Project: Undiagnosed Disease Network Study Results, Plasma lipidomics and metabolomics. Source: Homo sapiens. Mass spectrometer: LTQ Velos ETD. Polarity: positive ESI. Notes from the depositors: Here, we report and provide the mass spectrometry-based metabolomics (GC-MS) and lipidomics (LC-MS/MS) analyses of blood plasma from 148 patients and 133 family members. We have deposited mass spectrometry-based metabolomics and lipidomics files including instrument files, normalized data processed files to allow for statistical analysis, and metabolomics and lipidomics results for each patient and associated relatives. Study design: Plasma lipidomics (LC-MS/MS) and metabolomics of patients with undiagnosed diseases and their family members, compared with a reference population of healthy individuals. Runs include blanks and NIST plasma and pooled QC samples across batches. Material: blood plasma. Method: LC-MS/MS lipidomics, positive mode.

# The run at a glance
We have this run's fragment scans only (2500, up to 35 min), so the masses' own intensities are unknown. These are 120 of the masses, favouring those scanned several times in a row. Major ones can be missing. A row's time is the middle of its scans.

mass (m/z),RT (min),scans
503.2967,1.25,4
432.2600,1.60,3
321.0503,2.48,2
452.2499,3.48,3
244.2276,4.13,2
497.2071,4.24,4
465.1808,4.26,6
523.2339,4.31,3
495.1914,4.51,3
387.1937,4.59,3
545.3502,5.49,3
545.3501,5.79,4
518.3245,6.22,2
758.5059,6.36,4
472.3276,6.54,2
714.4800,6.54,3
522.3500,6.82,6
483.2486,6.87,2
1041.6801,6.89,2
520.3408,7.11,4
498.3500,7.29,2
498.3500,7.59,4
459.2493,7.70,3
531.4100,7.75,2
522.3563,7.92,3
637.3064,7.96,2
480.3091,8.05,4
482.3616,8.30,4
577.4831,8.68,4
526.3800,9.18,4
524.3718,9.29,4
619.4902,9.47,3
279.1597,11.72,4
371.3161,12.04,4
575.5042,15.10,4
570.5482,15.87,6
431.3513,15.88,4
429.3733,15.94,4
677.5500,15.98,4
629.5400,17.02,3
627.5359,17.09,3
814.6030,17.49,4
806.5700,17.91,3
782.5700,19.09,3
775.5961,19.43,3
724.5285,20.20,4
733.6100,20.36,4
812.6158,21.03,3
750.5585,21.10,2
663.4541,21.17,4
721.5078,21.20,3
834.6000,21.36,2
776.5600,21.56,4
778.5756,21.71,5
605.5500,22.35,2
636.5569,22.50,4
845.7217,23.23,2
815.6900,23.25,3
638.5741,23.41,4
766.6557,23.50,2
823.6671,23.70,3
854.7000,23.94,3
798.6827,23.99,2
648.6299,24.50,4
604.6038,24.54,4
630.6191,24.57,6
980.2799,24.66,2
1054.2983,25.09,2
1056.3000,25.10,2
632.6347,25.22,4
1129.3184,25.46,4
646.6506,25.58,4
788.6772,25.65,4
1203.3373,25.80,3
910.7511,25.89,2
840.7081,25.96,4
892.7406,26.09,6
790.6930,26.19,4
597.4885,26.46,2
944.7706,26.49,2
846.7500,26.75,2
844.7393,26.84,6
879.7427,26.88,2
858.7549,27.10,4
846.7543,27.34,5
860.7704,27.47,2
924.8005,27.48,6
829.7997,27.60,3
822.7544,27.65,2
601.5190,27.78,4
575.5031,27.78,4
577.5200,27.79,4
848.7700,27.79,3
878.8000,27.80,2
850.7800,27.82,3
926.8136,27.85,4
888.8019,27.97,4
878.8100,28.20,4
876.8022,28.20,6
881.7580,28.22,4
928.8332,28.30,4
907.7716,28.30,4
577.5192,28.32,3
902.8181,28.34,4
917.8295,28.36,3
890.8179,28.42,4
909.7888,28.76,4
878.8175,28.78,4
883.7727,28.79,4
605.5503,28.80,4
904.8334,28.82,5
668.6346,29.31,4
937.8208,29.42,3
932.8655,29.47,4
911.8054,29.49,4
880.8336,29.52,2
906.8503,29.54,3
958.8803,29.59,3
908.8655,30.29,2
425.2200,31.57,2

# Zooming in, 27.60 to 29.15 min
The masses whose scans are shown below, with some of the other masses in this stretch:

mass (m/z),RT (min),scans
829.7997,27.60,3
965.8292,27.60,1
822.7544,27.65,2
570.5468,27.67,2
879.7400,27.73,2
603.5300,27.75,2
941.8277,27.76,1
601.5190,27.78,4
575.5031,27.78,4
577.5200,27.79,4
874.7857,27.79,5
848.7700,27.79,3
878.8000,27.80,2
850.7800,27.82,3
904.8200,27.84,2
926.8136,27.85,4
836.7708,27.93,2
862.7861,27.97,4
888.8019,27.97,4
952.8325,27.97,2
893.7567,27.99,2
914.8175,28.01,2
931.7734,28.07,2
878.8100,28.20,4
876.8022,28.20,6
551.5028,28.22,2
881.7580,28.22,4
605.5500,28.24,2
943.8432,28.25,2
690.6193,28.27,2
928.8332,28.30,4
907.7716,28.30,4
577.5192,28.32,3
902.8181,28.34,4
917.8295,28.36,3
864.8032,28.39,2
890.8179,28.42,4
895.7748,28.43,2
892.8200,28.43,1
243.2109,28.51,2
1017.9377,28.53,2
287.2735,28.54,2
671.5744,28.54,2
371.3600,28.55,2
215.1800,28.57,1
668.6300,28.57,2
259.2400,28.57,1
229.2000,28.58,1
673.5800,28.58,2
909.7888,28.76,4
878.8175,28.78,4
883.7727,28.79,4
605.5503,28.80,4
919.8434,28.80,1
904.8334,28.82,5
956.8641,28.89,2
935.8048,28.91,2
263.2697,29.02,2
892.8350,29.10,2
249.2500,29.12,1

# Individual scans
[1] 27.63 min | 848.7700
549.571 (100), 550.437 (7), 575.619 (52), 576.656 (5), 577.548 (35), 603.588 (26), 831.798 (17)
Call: The ion is C53H102NO6+. A better scan would help confirm this.

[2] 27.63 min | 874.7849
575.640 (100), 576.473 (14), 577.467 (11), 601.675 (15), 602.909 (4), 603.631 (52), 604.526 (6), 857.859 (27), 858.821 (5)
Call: Tentative composition C55H104NO6+. A better scan would help confirm this.

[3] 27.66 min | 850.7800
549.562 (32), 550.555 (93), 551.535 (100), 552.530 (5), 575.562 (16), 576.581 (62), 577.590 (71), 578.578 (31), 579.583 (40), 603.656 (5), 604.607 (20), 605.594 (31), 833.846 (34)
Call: Tentative composition C53H102NO6+. The selected precursor is its M+2 isotope peak.

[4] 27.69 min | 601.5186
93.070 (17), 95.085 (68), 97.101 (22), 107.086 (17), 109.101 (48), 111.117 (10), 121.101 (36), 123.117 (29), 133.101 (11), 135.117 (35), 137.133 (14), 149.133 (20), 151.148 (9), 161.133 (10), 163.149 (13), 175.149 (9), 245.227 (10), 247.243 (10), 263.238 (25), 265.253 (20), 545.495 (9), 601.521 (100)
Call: Ion C39H69O4+, likely [M+H-H2O]+ of C39H70O5; structure open.
Peak formulas, by exact mass: 601.521 precursor; 545.495 C36H65O3+; 265.253 C18H33O+; 263.238 C18H31O+; 247.243 C18H31+; 245.227 C18H29+; 175.149 C13H19+; 163.149 C12H19+; 161.133 C12H17+; 151.148 C11H19+; 149.133 C11H17+; 137.133 C10H17+; 135.117 C10H15+; 133.101 C10H13+; 123.117 C9H15+; 121.101 C9H13+; 111.117 C8H15+; 109.101 C8H13+; 107.086 C8H11+; 97.101 C7H13+; 95.085 C7H11+; 93.070 C7H9+

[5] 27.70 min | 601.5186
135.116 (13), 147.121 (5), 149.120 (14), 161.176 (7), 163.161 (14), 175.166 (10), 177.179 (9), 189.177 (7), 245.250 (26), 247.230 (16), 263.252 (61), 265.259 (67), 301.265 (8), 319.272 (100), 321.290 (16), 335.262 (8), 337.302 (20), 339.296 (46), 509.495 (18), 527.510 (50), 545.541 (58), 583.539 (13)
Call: Tentative composition C39H69O4+. Much of the strong signal is not assigned to this ion.

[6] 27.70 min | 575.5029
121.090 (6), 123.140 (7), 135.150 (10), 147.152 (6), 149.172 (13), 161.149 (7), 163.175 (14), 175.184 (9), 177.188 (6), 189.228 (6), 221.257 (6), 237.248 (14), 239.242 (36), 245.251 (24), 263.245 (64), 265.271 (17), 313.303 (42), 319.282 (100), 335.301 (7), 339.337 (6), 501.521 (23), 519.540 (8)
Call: The ion is C37H67O4+. A better scan would help confirm this.

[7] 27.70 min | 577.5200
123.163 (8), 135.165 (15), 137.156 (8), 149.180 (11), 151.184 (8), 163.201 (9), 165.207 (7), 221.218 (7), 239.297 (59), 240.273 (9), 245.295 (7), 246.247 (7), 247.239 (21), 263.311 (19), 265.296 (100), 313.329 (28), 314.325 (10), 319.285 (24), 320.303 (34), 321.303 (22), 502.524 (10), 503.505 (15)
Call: The ion is C37H69O4+. A better scan would help confirm this.

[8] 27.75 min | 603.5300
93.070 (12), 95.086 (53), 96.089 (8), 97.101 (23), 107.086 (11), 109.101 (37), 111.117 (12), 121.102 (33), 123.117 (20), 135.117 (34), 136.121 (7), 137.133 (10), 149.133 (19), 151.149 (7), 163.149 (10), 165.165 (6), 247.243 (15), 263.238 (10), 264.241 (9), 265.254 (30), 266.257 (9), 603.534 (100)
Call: Ranked ion formulas (unconfirmed): C34H71N2O6+, score 0.53. If C34H71N2O6+: peaks explained: 265.254 C18H33O+, 263.238 C18H31O+, 247.243 C18H31+, 165.165 C12H21+, 163.149 C12H19+, 151.149 C11H19+, 149.133 C11H17+, 137.133 C10H17+, 135.117 C10H15+, 123.117 C9H15+, 121.102 C9H13+, 111.117 C8H15+, 109.101 C8H13+, 107.086 C8H11+, 97.101 C7H13+, 95.086 C7H11+, 93.070 C7H9+.

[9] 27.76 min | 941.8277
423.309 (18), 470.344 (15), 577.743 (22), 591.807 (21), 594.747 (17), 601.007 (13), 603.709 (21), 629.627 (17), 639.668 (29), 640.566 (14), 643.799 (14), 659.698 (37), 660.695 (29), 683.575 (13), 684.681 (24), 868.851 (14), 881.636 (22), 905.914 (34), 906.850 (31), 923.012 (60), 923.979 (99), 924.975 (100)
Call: Tentative composition C59H109N2O6+. Another ion of the same compound would help confirm this.

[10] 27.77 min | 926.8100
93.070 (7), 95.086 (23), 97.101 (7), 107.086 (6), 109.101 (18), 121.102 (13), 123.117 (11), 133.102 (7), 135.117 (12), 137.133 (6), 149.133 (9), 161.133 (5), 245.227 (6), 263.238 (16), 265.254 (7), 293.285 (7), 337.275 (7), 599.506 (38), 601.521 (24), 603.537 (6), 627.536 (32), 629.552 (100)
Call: Tentative composition C59H106NO6+.

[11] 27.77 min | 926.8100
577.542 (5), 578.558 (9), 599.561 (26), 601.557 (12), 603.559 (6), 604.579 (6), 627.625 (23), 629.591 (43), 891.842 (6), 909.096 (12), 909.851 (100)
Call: The ion is C59H106NO6+. The selected precursor is its M+2 isotope peak.

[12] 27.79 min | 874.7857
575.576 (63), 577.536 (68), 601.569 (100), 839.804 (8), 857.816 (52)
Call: Tentative composition C55H104NO6+. A better scan would help confirm this.

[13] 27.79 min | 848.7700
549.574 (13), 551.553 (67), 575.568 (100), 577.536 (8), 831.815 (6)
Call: The ion is C53H102NO6+. A better scan would help confirm this.

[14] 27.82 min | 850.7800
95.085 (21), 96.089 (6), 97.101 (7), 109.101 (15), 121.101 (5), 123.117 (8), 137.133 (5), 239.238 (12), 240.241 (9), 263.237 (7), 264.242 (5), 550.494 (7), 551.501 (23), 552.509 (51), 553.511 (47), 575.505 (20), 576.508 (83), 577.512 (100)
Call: Tentative composition C53H102NO6+. The selected precursor is its M+2 isotope peak.

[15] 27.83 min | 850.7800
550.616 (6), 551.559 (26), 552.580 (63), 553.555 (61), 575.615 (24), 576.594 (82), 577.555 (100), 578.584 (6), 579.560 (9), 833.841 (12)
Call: Tentative composition C53H102NO6+.

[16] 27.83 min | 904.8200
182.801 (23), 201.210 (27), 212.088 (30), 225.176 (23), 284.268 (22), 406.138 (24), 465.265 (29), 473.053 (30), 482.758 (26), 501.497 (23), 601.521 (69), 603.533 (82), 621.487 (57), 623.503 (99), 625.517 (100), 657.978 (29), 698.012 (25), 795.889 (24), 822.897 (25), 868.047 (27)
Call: Tentative composition C57H108NO6+. The selected precursor is its M+2 isotope peak.

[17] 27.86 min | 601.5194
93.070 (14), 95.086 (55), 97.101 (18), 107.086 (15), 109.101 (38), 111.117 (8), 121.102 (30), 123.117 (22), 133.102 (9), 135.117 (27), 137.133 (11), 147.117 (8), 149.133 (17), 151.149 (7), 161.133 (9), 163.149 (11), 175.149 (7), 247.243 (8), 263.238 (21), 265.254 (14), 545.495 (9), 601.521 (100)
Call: Tentative composition C39H69O4+.
Peak formulas, by exact mass: 601.521 precursor; 545.495 C36H65O3+; 265.254 C18H33O+; 263.238 C18H31O+; 247.243 C18H31+; 175.149 C13H19+; 163.149 C12H19+; 161.133 C12H17+; 151.149 C11H19+; 149.133 C11H17+; 147.117 C11H15+; 137.133 C10H17+; 135.117 C10H15+; 133.102 C10H13+; 123.117 C9H15+; 121.102 C9H13+; 111.117 C8H15+; 109.101 C8H13+; 107.086 C8H11+; 97.101 C7H13+; 95.086 C7H11+; 93.070 C7H9+

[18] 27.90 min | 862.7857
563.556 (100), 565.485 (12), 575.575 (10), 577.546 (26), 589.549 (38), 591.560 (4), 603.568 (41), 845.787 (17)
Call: Tentative composition C54H104NO6+. A better scan would help confirm this.

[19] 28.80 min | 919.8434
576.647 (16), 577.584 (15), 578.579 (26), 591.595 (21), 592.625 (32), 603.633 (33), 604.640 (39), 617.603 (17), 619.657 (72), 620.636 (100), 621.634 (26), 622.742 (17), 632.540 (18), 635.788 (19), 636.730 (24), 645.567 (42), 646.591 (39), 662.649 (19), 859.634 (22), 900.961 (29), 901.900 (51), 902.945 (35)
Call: Tentative composition C57H111N2O6+. Another ion of the same compound would help confirm this.

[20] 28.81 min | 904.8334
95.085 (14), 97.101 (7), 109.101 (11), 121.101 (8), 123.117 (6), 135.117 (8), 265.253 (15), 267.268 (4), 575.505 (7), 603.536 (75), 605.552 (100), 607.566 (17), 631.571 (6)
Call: triacylglycerol; TG 54:2; C57H106O6; [M+NH4]+.
Peak formulas, by exact mass: 607.566 C39H75O4+; 605.552 C39H73O4+; 603.536 C39H71O4+; 575.505 C37H67O4+; 267.268 C18H35O+; 265.253 C18H33O+; 135.117 C10H15+; 123.117 C9H15+; 121.101 C9H13+; 109.101 C8H13+; 97.101 C7H13+; 95.085 C7H11+

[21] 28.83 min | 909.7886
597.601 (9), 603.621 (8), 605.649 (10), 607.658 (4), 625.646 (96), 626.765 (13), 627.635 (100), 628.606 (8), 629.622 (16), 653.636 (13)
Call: Appears at about the same time as scan 20, and together they fit one molecule, C57H106O6, as [M+NH4]+ there and [M+Na]+ here. The ion is then C57H106NaO6+.

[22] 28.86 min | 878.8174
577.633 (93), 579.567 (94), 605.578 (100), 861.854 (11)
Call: The ion is C55H108NO6+. A better scan would help confirm this.

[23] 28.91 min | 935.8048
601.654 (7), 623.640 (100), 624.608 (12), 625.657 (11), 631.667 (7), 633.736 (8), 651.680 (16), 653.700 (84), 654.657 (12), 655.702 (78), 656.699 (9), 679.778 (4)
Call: The ion is C59H108NaO6+. A better scan would help confirm this.

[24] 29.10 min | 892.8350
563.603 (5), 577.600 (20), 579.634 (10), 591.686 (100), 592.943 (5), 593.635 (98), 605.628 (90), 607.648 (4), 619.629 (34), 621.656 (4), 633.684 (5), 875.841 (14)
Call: Tentative composition C56H110NO6+. A better scan would help confirm this.

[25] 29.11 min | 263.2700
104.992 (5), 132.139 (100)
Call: Tentative composition C14H35N2O2+.
Peak formulas, by exact mass: 132.139 C7H18NO+

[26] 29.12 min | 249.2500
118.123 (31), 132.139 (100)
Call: Unassigned.

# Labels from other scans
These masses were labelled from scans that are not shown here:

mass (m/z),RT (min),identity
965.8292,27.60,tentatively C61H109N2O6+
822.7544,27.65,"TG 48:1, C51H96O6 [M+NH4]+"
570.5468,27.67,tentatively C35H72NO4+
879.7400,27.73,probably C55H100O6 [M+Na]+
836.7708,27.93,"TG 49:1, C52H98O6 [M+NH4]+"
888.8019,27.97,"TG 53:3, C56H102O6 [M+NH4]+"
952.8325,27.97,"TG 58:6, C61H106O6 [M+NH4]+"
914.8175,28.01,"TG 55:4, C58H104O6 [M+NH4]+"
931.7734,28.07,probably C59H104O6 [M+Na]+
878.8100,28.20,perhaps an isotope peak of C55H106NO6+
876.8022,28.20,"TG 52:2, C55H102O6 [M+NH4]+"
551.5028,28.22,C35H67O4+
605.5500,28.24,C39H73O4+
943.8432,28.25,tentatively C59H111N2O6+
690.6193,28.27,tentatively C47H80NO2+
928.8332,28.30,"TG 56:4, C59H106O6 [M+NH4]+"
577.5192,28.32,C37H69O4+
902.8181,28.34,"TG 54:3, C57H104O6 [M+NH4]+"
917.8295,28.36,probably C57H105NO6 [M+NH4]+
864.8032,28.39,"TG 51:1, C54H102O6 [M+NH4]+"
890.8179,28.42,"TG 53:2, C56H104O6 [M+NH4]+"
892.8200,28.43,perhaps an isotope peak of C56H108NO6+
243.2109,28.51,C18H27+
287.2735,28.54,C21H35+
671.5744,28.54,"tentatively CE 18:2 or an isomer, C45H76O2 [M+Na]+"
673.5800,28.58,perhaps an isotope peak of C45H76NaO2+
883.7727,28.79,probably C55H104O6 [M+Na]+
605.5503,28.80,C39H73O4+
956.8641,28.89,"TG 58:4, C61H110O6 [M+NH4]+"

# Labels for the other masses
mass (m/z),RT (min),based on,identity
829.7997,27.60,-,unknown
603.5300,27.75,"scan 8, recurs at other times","unknown (perhaps background, or a peak's tail)"
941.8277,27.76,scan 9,tentatively C59H109N2O6+
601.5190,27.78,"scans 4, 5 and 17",probably C39H70O5 [M+H-H2O]+
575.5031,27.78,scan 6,probably C37H67O4+
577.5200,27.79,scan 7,probably C37H69O4+
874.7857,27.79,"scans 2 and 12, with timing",probably [M+NH4]+ of the molecule that gives 879.7400 (C55H100O6)
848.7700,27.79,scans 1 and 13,probably C53H102NO6+
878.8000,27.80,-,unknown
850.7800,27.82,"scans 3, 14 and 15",perhaps an isotope peak of C53H102NO6+
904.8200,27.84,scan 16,perhaps an isotope peak of C57H108NO6+
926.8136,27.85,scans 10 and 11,perhaps an isotope peak of C59H106NO6+
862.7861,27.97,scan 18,tentatively C54H104NO6+
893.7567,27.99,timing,probably [M+Na]+ of the molecule that gives 888.8019 (TG 53:3)
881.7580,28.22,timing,probably [M+Na]+ of the molecule that gives 876.8022 (TG 52:2)
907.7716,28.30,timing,probably [M+Na]+ of the molecule that gives 902.8181 (TG 54:3)
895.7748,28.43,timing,probably [M+Na]+ of the molecule that gives 890.8179 (TG 53:2)
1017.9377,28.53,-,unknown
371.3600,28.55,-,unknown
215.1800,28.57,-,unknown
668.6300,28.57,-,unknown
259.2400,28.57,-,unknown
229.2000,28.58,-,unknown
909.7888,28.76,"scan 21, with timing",probably [M+Na]+ of the molecule that gives 904.8334 (TG 54:2)
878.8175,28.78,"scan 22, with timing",probably [M+NH4]+ of the molecule that gives 883.7727 (C55H104O6)
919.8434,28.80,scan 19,tentatively C57H111N2O6+
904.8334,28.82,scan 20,"TG 54:2, C57H106O6 [M+NH4]+"
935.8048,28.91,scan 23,probably C59H108NaO6+
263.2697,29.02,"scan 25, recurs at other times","tentatively C14H35N2O2+ (perhaps background, or a peak's tail)"
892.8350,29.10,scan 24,tentatively C56H110NO6+
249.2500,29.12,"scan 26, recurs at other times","unknown (perhaps background, or a peak's tail)"

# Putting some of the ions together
- At 27.73 min, 2 masses probably come from one molecule, C55H100O6: 879.7400 [M+Na]+ and 874.7857 [M+NH4]+.
- At 27.97 min, 2 masses probably come from one molecule, TG 53:3 (C56H102O6): 888.8019 [M+NH4]+ and 893.7567 [M+Na]+.
- At 28.20 min, 2 masses probably come from one molecule, TG 52:2 (C55H102O6): 876.8022 [M+NH4]+ and 881.7580 [M+Na]+.
- At 28.34 min, 2 masses probably come from one molecule, TG 54:3 (C57H104O6): 902.8181 [M+NH4]+ and 907.7716 [M+Na]+.
- At 28.42 min, 2 masses probably come from one molecule, TG 53:2 (C56H104O6): 890.8179 [M+NH4]+ and 895.7748 [M+Na]+.
- At 28.79 min, 2 masses probably come from one molecule, C55H104O6: 883.7727 [M+Na]+ and 878.8175 [M+NH4]+.
- At 28.82 min, 2 masses probably come from one molecule, TG 54:2 (C57H106O6): 904.8334 [M+NH4]+ and 909.7888 [M+Na]+.